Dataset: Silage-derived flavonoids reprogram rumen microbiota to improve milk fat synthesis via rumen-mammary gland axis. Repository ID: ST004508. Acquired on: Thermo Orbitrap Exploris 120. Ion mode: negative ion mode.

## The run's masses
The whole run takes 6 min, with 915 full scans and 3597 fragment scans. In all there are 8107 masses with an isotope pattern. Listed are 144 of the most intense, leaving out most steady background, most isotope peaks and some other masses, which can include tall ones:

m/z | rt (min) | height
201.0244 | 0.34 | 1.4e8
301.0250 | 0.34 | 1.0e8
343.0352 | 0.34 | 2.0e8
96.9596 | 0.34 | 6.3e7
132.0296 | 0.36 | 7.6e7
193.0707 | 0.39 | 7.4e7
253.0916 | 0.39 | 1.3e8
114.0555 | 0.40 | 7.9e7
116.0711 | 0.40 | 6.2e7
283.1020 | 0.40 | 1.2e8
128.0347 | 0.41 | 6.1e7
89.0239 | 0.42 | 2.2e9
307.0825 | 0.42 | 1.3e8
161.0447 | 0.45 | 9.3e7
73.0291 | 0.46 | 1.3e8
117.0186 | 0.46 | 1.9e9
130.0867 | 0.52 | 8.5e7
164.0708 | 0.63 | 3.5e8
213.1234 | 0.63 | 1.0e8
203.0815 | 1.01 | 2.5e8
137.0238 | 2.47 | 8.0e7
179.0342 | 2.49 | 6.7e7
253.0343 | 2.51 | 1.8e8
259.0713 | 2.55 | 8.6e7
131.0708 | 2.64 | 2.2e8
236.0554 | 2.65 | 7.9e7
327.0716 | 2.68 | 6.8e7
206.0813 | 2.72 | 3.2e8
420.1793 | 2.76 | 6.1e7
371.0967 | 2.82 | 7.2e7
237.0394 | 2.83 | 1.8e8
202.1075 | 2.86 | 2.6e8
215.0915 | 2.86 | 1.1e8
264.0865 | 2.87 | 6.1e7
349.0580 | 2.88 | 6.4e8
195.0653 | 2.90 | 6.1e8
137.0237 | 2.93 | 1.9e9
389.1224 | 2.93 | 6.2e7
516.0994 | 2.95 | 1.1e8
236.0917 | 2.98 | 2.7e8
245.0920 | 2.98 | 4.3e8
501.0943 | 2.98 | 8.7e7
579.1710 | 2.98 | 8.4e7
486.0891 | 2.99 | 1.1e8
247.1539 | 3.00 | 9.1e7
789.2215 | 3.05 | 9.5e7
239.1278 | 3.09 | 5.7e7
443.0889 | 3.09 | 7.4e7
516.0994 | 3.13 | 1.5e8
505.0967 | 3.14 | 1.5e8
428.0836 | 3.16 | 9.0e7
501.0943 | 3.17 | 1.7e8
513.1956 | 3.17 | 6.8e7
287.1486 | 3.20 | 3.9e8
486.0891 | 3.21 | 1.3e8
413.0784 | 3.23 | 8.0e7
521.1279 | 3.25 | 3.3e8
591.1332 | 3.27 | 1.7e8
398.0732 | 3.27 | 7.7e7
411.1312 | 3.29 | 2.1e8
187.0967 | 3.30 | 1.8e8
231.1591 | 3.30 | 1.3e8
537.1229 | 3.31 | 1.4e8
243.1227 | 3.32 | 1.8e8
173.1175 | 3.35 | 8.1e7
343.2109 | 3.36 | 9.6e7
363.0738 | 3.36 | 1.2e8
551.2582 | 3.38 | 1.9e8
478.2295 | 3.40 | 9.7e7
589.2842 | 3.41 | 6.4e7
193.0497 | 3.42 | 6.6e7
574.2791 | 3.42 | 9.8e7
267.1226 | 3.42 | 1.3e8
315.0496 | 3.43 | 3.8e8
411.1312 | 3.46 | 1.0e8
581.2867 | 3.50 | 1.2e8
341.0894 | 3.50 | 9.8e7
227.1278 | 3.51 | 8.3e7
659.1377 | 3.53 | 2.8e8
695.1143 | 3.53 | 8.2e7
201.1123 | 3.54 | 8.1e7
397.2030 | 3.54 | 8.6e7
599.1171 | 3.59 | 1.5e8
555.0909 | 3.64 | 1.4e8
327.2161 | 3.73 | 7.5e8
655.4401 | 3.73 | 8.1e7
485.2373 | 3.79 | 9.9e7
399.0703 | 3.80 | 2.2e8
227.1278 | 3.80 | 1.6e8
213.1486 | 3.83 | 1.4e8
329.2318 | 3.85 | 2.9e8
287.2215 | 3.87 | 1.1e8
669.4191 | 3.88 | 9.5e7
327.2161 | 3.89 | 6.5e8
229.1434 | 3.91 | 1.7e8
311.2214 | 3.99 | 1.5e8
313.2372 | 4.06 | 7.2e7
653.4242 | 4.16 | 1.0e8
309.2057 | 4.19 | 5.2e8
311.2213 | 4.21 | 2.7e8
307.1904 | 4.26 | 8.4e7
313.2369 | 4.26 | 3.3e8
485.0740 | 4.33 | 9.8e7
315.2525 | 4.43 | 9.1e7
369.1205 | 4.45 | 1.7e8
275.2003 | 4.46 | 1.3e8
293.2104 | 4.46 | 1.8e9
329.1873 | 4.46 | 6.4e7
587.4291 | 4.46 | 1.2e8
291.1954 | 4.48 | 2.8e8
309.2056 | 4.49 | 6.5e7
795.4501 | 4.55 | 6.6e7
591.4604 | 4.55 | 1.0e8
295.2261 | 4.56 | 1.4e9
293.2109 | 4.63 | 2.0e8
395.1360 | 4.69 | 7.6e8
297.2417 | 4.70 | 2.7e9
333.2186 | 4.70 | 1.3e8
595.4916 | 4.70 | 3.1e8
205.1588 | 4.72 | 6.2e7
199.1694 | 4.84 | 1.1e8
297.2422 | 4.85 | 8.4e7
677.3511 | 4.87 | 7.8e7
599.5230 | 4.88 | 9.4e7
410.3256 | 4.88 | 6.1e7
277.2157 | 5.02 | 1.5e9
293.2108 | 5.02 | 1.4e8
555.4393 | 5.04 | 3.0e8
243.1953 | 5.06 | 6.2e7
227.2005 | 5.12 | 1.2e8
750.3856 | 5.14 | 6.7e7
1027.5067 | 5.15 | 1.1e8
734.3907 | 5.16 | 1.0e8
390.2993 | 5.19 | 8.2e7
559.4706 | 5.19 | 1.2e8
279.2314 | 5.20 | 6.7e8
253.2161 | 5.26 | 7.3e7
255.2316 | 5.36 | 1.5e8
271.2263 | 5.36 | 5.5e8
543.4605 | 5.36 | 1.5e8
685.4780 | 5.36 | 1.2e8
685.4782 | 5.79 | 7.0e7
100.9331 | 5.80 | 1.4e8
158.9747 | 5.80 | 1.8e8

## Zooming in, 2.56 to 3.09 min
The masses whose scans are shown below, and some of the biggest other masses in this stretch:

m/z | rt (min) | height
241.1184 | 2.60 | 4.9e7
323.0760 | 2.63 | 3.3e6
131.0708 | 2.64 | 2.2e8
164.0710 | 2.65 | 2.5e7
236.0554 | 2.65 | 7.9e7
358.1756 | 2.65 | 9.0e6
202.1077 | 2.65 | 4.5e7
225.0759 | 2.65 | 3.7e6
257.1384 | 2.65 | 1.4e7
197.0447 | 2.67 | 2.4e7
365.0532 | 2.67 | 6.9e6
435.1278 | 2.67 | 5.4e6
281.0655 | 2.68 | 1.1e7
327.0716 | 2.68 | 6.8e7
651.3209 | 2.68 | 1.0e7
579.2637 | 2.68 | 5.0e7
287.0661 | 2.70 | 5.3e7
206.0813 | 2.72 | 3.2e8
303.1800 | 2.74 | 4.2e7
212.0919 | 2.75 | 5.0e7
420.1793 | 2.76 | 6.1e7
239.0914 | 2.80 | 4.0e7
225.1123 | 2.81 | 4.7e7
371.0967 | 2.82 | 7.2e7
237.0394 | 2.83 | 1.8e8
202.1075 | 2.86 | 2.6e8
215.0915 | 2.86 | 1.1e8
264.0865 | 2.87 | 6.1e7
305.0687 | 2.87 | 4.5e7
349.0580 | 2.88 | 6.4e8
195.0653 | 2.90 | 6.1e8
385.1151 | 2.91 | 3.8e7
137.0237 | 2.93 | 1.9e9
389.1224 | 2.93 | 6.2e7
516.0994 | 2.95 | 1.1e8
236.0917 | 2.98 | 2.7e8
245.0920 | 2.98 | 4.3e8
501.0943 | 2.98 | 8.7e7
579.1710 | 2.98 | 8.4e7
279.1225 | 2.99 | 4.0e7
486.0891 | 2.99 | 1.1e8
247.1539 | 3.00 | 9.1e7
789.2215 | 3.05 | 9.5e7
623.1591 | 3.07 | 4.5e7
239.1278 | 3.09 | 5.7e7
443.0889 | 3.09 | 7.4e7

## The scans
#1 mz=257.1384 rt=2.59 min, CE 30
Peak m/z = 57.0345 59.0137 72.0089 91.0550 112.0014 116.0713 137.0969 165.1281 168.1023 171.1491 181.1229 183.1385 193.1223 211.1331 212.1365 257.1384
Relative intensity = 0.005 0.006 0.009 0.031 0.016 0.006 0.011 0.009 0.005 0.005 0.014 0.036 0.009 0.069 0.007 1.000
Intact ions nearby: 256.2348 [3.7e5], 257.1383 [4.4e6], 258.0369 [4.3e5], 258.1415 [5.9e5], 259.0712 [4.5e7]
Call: Ion formula C13H21O5-; adduct and structure open. (p = 0.98).
Fragment ions: 57.0345: C3H5O-; 59.0137: C2H3O2-; 91.0550: C7H7-; 137.0969: C9H13O-; 165.1281: C11H17O- loss of C2H4O4; 181.1229: C11H17O2- loss of C2H4O3; 183.1385: C11H19O2- loss of C2H2O3; 193.1223: C12H17O2- loss of CH2O2 + H2O; 211.1331: C12H19O3- loss of CH2O2; 257.1384: C13H21O5- precursor

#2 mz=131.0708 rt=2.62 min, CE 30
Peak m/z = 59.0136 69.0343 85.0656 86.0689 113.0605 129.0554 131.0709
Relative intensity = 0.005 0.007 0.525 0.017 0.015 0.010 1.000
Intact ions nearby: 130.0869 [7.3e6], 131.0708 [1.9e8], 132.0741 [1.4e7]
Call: Ion formula C6H11O3-; adduct and structure open. (p = 1.00).
Fragment ions: 85.0656: C5H9O- loss of CH2O2; 131.0709: C6H11O3- precursor

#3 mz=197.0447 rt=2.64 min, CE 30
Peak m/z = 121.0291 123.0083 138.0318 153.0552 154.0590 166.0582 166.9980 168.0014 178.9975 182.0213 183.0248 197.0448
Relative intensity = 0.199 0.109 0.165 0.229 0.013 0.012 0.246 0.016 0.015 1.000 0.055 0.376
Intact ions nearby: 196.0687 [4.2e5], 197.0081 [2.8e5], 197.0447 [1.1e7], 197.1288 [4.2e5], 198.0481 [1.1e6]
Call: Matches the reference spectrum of Syringic acid. Formula C9H10O5, ion [M-H]-, structure COc1cc(C(=O)O)cc(OC)c1O. (Benzene and substituted derivatives).
Fragment ions: 121.0291: C7H5O2- loss of C2H4O3; 138.0318: C7H6O3-•; 153.0552: C8H9O3- loss of CO2; 182.0213: C8H6O5-•; 197.0448: C9H9O5- precursor

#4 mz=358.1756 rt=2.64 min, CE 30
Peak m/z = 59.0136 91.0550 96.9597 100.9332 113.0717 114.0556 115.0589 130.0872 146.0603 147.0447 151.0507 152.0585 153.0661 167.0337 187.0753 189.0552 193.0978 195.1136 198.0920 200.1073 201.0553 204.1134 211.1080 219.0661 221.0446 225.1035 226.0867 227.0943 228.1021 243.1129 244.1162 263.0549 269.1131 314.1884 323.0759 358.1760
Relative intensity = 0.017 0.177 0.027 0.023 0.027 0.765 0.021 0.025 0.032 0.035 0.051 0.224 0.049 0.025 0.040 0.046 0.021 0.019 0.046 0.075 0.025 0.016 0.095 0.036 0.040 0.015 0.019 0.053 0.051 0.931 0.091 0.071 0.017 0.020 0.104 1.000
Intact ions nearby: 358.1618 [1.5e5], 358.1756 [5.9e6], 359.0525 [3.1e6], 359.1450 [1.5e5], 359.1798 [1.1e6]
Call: Ion formula C19H24N3O4-; adduct and structure open. (p = 0.99). Likely class: Polypeptides.
Fragment ions: 91.0550: C7H7-; 114.0556: C5H8NO2-; 151.0507: C7H7N2O2-; 152.0585: C7H8N2O2-•; 153.0661: C7H9N2O2-; 187.0753: C12H11O2-; 189.0552: C11H9O3-; 198.0920: C13H12NO-; 200.1073: C13H14NO-; 211.1080: C10H15N2O3-; 228.1021: C14H14NO2-; 243.1129: C14H15N2O2-; 358.1760: C19H24N3O4- precursor

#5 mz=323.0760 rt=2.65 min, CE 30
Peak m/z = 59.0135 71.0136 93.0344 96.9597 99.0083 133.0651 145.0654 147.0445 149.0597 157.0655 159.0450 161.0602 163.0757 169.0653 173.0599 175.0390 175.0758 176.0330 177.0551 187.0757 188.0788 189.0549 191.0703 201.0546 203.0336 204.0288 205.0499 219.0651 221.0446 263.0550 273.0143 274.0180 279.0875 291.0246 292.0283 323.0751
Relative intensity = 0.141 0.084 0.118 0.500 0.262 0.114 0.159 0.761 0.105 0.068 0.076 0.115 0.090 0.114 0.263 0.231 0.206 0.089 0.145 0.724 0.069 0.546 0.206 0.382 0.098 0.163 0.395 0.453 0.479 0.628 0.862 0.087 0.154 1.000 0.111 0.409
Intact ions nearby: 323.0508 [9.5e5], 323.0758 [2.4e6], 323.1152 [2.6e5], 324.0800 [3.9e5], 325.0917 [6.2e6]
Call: Ion formula C15H15O8-; adduct and structure open. (p = 1.00).
Fragment ions: 59.0135: C2H3O2-; 71.0136: C3H3O2-; 93.0344: C6H5O-; 99.0083: C4H3O3-; 133.0651: C9H9O-; 145.0654: C10H9O-; 147.0445: C9H7O2-; 149.0597: C9H9O2-; 157.0655: C11H9O-; 159.0450: C10H7O2-; 161.0602: C10H9O2-; 163.0757: C10H11O2-; 169.0653: C12H9O-; 173.0599: C11H9O2-; 175.0390: C10H7O3-; 175.0758: C11H11O2-; 177.0551: C10H9O3-; 187.0757: C12H11O2-; 189.0549: C11H9O3-; 191.0703: C11H11O3-; 201.0546: C12H9O3-; 203.0336: C11H7O4-; 205.0499: C11H9O4-; 219.0651: C12H11O4-; 221.0446: C11H9O5-; 263.0550: C13H11O6- loss of C2H4O2; 323.0751: C15H15O8- precursor

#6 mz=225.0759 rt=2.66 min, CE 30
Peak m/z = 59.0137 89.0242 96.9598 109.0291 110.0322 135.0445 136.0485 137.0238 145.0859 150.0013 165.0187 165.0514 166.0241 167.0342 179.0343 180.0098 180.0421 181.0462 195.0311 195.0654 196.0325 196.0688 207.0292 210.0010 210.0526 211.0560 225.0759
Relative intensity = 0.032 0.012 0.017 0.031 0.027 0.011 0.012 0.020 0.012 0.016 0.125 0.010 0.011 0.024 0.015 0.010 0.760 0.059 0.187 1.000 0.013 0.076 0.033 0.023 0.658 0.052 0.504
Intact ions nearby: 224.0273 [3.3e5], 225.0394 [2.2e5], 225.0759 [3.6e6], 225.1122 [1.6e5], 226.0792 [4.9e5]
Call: Ion C11H13O5-, likely [M-H]- of C11H14O5; structure open. (p = 0.99). Likely class: Organooxygen compounds.
Fragment ions: 165.0187: C8H5O4- loss of C3H8O; 180.0421: C9H8O4-•; 195.0654: C10H11O4- loss of CH2O; 210.0526: C10H10O5-•; 225.0759: C11H13O5- precursor
Structure candidates for C11H14O5 [M-H]-, most likely first: COc1cc(C(=O)CCO)cc(OC)c1O 16%; COc1cc(C(=O)CCO)cc(CO)c1O 3%; 3-hydroxy-1-(2-hydroxy-4,5-dimethoxyphenyl)propan-1-one, COc1cc(O)c(C(=O)CCO)cc1OC 3%; not listed 78%

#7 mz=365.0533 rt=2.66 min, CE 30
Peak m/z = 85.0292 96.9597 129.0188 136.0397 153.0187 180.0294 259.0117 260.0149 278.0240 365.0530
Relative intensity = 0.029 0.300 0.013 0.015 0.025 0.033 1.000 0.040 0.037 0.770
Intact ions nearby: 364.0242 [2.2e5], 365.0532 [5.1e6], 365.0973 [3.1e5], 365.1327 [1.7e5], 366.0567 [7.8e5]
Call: Ion C13H17O10S-, likely [M-H]- of C13H18O10S; structure open. (p = 0.90).
Fragment ions: 96.9597: HO4S-; 259.0117: C6H11O9S-; 365.0530: C13H17O10S- precursor

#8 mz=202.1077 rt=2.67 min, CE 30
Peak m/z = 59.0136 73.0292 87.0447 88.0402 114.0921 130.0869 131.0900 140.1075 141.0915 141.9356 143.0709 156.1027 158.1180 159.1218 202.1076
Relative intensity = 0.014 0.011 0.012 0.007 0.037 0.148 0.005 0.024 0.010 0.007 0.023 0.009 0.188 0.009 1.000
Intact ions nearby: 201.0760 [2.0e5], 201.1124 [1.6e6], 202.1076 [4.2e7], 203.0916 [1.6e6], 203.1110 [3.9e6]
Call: Ion formula C9H16NO4-; adduct and structure open. (p = 1.00). Likely class: Carboxylic acids and derivatives.
Fragment ions: 59.0136: C2H3O2-; 73.0292: C3H5O2-; 87.0447: C4H7O2-; 114.0921: C6H12NO- loss of C3H4O3; 130.0869: C6H12NO2- loss of C3H4O2; 140.1075: C8H14NO- loss of CH2O3; 141.0915: C8H13O2- loss of CH3NO2; 143.0709: C7H11O3- loss of C2H5NO; 156.1027: C8H14NO2- loss of CH2O2; 158.1180: C8H16NO2- loss of CO2; 202.1076: C9H16NO4- precursor

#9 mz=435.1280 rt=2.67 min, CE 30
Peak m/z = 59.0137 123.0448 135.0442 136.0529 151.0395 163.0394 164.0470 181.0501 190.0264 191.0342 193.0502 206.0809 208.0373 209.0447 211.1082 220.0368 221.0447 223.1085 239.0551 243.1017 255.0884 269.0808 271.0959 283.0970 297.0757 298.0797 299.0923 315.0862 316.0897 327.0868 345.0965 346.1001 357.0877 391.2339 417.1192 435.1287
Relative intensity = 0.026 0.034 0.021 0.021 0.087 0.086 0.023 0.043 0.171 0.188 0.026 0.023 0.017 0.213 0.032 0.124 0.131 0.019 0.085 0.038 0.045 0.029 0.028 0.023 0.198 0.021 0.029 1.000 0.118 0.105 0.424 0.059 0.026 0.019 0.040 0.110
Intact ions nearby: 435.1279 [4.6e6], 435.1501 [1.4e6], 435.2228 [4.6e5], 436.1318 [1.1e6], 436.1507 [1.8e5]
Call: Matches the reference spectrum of Coatlin A. Formula C21H24O10, ion [M-H]-, structure O=C(c1ccc(O)c(C2OC(CO)C(O)C(O)C2O)c1O)C(O)Cc1ccc(O)cc1. Ambiguous: O=C(Cc1ccc(O)cc1)C(O)c1ccc(O)c(C2OC(CO)C(O)C(O)C2O)c1O fits too. Compound class: Phenylpropanoids and polyketides / Linear 1,3-diarylpropanoids.
Fragment ions: 123.0448: C7H7O2-; 135.0442: C8H7O2-; 151.0395: C8H7O3-; 163.0394: C9H7O3-; 181.0501: C9H9O4-; 190.0264: C10H6O4-•; 191.0342: C10H7O4-; 193.0502: C10H9O4-; 209.0447: C10H9O5-; 220.0368: C11H8O5-•; 221.0447: C11H9O5-; 239.0551: C11H11O6-; 243.1017: C15H15O3-; 269.0808: C16H13O4-; 271.0959: C16H15O4-; 283.0970: C17H15O4-; 297.0757: C17H13O5-; 315.0862: C17H15O6-; 327.0868: C18H15O6-; 345.0965: C18H17O7- loss of C3H6O3; 435.1287: C21H23O10- precursor

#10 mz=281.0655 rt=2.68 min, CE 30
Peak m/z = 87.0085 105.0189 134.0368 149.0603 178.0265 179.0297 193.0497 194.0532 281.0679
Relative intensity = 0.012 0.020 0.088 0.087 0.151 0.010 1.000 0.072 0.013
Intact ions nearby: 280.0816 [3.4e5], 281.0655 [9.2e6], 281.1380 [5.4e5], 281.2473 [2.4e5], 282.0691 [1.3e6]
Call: Ion C13H13O7-, likely [M-H]- of C13H14O7; structure open. (p = 0.99). Likely class: Cinnamic acids and derivatives.
Fragment ions: 149.0603: C9H9O2-; 178.0265: C9H6O4-•; 193.0497: C10H9O4- loss of C3H4O3; 281.0679: C13H13O7- precursor

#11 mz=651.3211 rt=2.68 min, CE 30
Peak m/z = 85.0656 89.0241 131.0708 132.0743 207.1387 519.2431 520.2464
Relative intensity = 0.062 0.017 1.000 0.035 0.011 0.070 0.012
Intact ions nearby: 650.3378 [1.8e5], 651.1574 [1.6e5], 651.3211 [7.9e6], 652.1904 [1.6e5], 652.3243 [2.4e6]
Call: Best ion formula, uncertain: C30H51O15-. (p = 0.64).
Fragment ions: 85.0656: C5H9O-; 131.0708: C6H11O3-; 519.2431: C24H39O12-

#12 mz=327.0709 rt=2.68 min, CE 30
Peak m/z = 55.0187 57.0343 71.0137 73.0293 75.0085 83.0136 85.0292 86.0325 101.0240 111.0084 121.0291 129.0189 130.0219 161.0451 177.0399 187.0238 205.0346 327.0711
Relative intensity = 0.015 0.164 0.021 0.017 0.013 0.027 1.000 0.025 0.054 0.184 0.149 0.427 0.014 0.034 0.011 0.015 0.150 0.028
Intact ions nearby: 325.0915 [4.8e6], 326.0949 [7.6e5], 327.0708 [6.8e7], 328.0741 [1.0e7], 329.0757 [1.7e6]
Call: Appears at about the same time as scan 10, and the two masses fit one molecule, C13H14O7, as [M-H]- there and [M+HCOO]- here. That would make the ion C14H15O9-.
Fragment ions: 57.0343: C3H5O-; 85.0292: C4H5O2-; 101.0240: C4H5O3-; 111.0084: C5H3O3-; 121.0291: C7H5O2-; 129.0189: C5H5O4-; 205.0346: C7H9O7-; 327.0711: C14H15O9- precursor

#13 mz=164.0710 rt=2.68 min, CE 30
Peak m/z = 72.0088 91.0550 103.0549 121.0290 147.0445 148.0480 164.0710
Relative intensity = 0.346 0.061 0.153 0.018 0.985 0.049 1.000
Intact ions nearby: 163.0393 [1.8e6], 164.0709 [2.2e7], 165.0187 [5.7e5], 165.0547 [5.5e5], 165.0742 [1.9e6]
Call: Ion formula C9H10NO2-; adduct and structure open. (p = 1.00). Likely class: Carboxylic acids and derivatives. Possibly formed in the source.
Fragment ions: 72.0088: C2H2NO2- loss of C7H8; 91.0550: C7H7- loss of C2H3NO2; 103.0549: C8H7- loss of CH3NO2; 147.0445: C9H7O2- loss of NH3; 164.0710: C9H10NO2- precursor

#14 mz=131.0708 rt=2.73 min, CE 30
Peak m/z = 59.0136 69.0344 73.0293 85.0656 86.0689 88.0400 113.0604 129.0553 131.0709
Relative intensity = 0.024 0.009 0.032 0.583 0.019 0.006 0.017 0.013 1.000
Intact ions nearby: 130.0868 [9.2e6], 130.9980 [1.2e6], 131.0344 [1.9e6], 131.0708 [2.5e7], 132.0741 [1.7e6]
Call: Ion formula C6H11O3-; adduct and structure open. (p = 1.00).
Fragment ions: 59.0136: C2H3O2- loss of C4H8O; 73.0293: C3H5O2- loss of C3H6O; 85.0656: C5H9O- loss of CH2O2; 131.0709: C6H11O3- precursor

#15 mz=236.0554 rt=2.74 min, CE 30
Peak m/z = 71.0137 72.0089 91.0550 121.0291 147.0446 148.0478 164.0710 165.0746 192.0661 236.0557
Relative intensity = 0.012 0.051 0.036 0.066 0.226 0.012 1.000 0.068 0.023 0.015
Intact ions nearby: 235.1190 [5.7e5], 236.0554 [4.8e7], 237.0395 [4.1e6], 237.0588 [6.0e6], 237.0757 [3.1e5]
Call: Ion formula C11H10NO5-; adduct and structure open. (p = 1.00). Likely class: Carboxylic acids and derivatives.
Fragment ions: 72.0089: C2H2NO2-; 121.0291: C7H5O2-; 147.0446: C9H7O2- loss of C2H3NO3; 164.0710: C9H10NO2- loss of C2O3; 236.0557: C11H10NO5- precursor

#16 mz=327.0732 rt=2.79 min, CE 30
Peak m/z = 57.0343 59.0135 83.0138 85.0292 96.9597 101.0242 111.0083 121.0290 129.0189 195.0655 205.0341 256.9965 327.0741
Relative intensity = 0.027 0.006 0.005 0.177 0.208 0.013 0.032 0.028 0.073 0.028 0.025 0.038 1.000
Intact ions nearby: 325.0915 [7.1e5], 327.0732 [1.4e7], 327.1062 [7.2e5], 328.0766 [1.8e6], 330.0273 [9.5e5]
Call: Appears at about the same time as scan 10, and together they fit one molecule, C13H14O7, as [M-H]- there and [M+HCOO]- here. Going by this scan only: Tentative formulas, best first: C11H19O9S-, score 0.62. Under C11H19O9S-: peaks explained: 256.9965 C6H9O9S-, 205.0341 C7H9O7-, 195.0655 C10H11O4-, 129.0189 C5H5O4-, 121.0290 C7H5O2-, 111.0083 C5H3O3-, 101.0242 C4H5O3-, 96.9597 HO4S-, 85.0292 C4H5O2-, 57.0343 C3H5O-. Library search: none.

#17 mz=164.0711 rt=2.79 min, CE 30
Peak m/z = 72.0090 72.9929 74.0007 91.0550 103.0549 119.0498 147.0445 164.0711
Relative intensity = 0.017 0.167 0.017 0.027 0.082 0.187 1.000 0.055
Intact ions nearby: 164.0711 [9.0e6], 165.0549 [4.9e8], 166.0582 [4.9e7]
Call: Comes out with scan 15, whose fragments include this mass, so it may be a piece broken off in the ion source. From this scan alone: Ion formula C9H10NO2-; adduct and structure open. (p = 1.00). Likely class: Carboxylic acids and derivatives. Possibly formed in the source.
Fragment ions: 103.0549: C8H7- loss of CH3NO2; 119.0498: C8H7O- loss of CH3NO; 147.0445: C9H7O2- loss of NH3; 164.0711: C9H10NO2- precursor

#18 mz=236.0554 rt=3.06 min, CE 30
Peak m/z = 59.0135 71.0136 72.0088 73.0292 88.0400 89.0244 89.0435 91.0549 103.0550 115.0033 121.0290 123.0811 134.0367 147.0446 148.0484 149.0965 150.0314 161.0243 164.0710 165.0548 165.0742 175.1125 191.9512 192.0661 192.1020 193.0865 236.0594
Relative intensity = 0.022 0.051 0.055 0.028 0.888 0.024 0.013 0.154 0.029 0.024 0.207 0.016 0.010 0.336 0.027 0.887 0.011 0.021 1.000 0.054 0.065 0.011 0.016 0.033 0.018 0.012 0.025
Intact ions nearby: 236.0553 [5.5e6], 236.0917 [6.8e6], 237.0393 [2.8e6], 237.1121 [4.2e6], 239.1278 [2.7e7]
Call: Likely N-(carboxycarbonyl)-phenylalanine, O=C(O)C(=O)NC(Cc1ccccc1)C(=O)O (C11H11NO5, [M-H]-). (p = 0.74) Likely class: Carboxylic acids and derivatives. The spectrum may be mixed.
Fragment ions: 71.0136: C3H3O2-; 72.0088: C2H2NO2-; 88.0400: C3H6NO2-; 91.0549: C7H7-; 121.0290: C7H5O2-; 147.0446: C9H7O2- loss of C2H3NO3; 164.0710: C9H10NO2- loss of C2O3; 165.0548: C9H9O3- loss of C2HNO2
Structure candidates for C11H11NO5 [M-H]-, most likely first: N-(carboxycarbonyl)-phenylalanine, O=C(O)C(=O)NC(Cc1ccccc1)C(=O)O 74%; not listed 26%

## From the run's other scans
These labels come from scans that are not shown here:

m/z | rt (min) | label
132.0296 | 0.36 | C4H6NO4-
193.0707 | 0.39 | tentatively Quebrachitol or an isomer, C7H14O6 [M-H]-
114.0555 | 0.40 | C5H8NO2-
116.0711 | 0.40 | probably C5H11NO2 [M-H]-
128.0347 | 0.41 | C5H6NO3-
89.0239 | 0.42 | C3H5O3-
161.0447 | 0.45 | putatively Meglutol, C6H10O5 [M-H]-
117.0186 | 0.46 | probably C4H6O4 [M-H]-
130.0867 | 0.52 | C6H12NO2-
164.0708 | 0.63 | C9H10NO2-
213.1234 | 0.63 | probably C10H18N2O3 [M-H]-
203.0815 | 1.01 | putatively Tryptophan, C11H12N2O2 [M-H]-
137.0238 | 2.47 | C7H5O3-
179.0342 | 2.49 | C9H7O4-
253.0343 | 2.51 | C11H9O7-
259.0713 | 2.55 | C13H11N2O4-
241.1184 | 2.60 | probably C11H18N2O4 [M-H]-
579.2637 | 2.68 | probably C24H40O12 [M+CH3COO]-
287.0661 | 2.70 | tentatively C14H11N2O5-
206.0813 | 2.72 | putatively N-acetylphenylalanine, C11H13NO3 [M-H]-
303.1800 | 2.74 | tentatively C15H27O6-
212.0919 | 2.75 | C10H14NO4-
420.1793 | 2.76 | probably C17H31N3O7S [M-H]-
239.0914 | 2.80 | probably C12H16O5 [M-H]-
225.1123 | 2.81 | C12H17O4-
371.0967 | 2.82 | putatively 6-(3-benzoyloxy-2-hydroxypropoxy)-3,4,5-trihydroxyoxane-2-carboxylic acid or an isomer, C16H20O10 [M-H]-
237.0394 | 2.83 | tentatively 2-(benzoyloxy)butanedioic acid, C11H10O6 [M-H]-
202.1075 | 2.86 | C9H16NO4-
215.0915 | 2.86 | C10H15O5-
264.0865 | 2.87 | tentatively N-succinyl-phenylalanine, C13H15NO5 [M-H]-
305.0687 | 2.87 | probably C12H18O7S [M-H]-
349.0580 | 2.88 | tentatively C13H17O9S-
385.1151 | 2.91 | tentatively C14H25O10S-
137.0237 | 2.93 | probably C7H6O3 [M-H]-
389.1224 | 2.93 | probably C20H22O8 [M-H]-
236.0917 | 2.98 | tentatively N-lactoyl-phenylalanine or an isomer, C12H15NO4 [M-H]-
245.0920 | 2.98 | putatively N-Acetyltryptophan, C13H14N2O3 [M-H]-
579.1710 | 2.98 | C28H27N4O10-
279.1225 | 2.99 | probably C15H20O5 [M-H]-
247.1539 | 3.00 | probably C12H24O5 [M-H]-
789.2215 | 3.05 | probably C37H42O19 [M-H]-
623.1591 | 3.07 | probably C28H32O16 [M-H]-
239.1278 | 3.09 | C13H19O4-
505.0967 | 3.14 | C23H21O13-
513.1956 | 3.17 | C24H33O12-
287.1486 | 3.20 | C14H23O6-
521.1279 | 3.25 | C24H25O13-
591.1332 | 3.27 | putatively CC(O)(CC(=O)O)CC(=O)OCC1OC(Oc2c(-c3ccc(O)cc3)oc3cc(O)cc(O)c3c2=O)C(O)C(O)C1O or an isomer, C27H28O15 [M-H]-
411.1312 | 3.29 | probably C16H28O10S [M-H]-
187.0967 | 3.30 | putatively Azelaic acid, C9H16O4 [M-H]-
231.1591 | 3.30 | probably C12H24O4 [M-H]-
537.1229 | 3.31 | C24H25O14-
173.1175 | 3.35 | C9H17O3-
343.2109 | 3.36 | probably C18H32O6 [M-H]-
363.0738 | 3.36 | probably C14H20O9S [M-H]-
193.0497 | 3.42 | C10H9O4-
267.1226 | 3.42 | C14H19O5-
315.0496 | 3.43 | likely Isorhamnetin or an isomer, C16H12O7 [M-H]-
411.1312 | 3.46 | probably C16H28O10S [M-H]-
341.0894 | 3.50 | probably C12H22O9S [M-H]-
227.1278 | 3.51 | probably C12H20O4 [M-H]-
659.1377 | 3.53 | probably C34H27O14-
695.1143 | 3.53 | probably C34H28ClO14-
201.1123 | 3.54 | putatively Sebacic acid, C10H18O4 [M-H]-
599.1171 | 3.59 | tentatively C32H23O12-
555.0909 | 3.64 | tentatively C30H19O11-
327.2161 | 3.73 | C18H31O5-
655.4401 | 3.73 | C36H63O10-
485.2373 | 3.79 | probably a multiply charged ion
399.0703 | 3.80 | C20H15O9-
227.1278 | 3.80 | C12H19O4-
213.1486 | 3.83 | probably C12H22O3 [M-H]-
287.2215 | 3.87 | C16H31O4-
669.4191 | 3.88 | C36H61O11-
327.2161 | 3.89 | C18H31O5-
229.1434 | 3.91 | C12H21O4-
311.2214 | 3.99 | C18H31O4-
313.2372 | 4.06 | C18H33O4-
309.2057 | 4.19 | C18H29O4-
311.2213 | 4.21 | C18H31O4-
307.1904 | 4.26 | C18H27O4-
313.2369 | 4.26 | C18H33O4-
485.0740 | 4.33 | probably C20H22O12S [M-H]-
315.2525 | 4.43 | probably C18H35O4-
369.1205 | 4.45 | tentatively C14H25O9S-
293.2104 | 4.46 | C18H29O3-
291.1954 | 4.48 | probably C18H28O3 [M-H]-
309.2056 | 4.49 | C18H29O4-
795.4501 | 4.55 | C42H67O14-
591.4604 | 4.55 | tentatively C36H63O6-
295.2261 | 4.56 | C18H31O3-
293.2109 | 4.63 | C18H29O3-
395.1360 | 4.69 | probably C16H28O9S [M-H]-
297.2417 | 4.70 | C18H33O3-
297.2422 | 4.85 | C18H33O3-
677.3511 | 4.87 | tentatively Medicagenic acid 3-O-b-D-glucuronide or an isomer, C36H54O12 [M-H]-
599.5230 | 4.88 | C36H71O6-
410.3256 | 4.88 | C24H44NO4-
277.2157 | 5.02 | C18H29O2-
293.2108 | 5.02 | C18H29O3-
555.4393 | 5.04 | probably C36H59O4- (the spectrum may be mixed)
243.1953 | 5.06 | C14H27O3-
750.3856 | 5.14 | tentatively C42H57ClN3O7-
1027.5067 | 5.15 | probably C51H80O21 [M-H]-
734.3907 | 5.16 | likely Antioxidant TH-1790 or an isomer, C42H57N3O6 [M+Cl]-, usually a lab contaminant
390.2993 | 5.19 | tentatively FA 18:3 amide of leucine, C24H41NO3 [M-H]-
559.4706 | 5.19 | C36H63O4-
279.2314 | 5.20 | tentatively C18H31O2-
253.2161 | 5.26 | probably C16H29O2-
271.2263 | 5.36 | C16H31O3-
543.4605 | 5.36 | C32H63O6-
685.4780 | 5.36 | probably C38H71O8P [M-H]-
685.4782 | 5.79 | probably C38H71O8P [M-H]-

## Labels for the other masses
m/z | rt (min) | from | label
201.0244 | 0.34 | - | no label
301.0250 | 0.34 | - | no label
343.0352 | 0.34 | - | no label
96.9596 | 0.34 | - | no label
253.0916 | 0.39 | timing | probably [M+CH3COO]- of the molecule that gives 193.0707 (tentatively Quebrachitol or an isomer)
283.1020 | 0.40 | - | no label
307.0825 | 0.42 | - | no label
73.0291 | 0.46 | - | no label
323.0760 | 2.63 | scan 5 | C15H15O8-
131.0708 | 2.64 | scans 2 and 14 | C6H11O3-
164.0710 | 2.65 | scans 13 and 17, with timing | C9H10NO2-, probably an in-source fragment of the molecule that gives 236.0554 (likely N-(carboxycarbonyl)-phenylalanine)
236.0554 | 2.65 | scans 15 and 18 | likely N-(carboxycarbonyl)-phenylalanine, C11H11NO5 [M-H]- (the spectrum may be mixed)
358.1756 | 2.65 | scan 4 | C19H24N3O4-
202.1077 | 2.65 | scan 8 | C9H16NO4-
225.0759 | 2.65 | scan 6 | probably C11H14O5 [M-H]-
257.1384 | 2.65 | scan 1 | C13H21O5-
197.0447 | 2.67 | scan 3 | putatively Syringic acid, C9H10O5 [M-H]-
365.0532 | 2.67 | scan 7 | probably C13H18O10S [M-H]-
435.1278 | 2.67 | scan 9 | putatively Coatlin A or an isomer, C21H24O10 [M-H]-
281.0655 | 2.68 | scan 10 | probably C13H14O7 [M-H]-
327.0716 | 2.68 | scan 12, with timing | probably [M+HCOO]- of the molecule that gives 281.0655 (C13H14O7)
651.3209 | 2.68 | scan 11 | tentatively C30H51O15-
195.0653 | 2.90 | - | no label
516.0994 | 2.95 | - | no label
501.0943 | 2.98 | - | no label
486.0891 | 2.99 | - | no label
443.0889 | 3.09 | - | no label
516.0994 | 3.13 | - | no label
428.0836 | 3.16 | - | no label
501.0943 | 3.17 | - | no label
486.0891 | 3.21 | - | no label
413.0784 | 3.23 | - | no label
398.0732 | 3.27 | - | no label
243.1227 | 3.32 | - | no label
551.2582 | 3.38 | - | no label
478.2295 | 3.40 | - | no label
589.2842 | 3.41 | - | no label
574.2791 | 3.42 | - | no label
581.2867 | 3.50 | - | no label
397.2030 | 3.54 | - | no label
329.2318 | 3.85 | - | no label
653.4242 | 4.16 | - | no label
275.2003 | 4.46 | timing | probably [M-H-H2O]- of the molecule that gives 293.2104 (C18H30O3)
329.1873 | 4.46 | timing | probably [M+Cl]- of the molecule that gives 293.2104 (C18H30O3)
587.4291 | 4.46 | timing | probably [2M-H]- of the molecule that gives 293.2104 (C18H30O3)
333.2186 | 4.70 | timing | probably [M+Cl]- of the molecule that gives 297.2417 (C18H34O3)
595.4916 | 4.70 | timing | probably [2M-H]- of the molecule that gives 297.2417 (C18H34O3)
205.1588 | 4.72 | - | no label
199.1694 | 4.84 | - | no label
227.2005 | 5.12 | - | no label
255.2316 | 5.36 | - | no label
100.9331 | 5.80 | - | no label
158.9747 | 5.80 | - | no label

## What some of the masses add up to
- At 0.39 min, 2 masses probably come from one molecule, tentatively Quebrachitol or an isomer (C7H14O6): 193.0707 [M-H]- and 253.0916 [M+CH3COO]-.
- At 2.65 min, 2 masses probably come from one molecule, likely N-(carboxycarbonyl)-phenylalanine (C11H11NO5): 236.0554 [M-H]- and 164.0710 fragment.
- At 2.68 min, 2 masses probably come from one molecule, C13H14O7: 281.0655 [M-H]- and 327.0716 [M+HCOO]-.
- At 4.46 min, 4 masses probably come from one molecule, C18H30O3: 293.2104 [M-H]-, 329.1873 [M+Cl]-, 275.2003 [M-H-H2O]- and 587.4291 [2M-H]-.
- At 4.70 min, 3 masses probably come from one molecule, C18H34O3: 297.2417 [M-H]-, 333.2186 [M+Cl]- and 595.4916 [2M-H]-.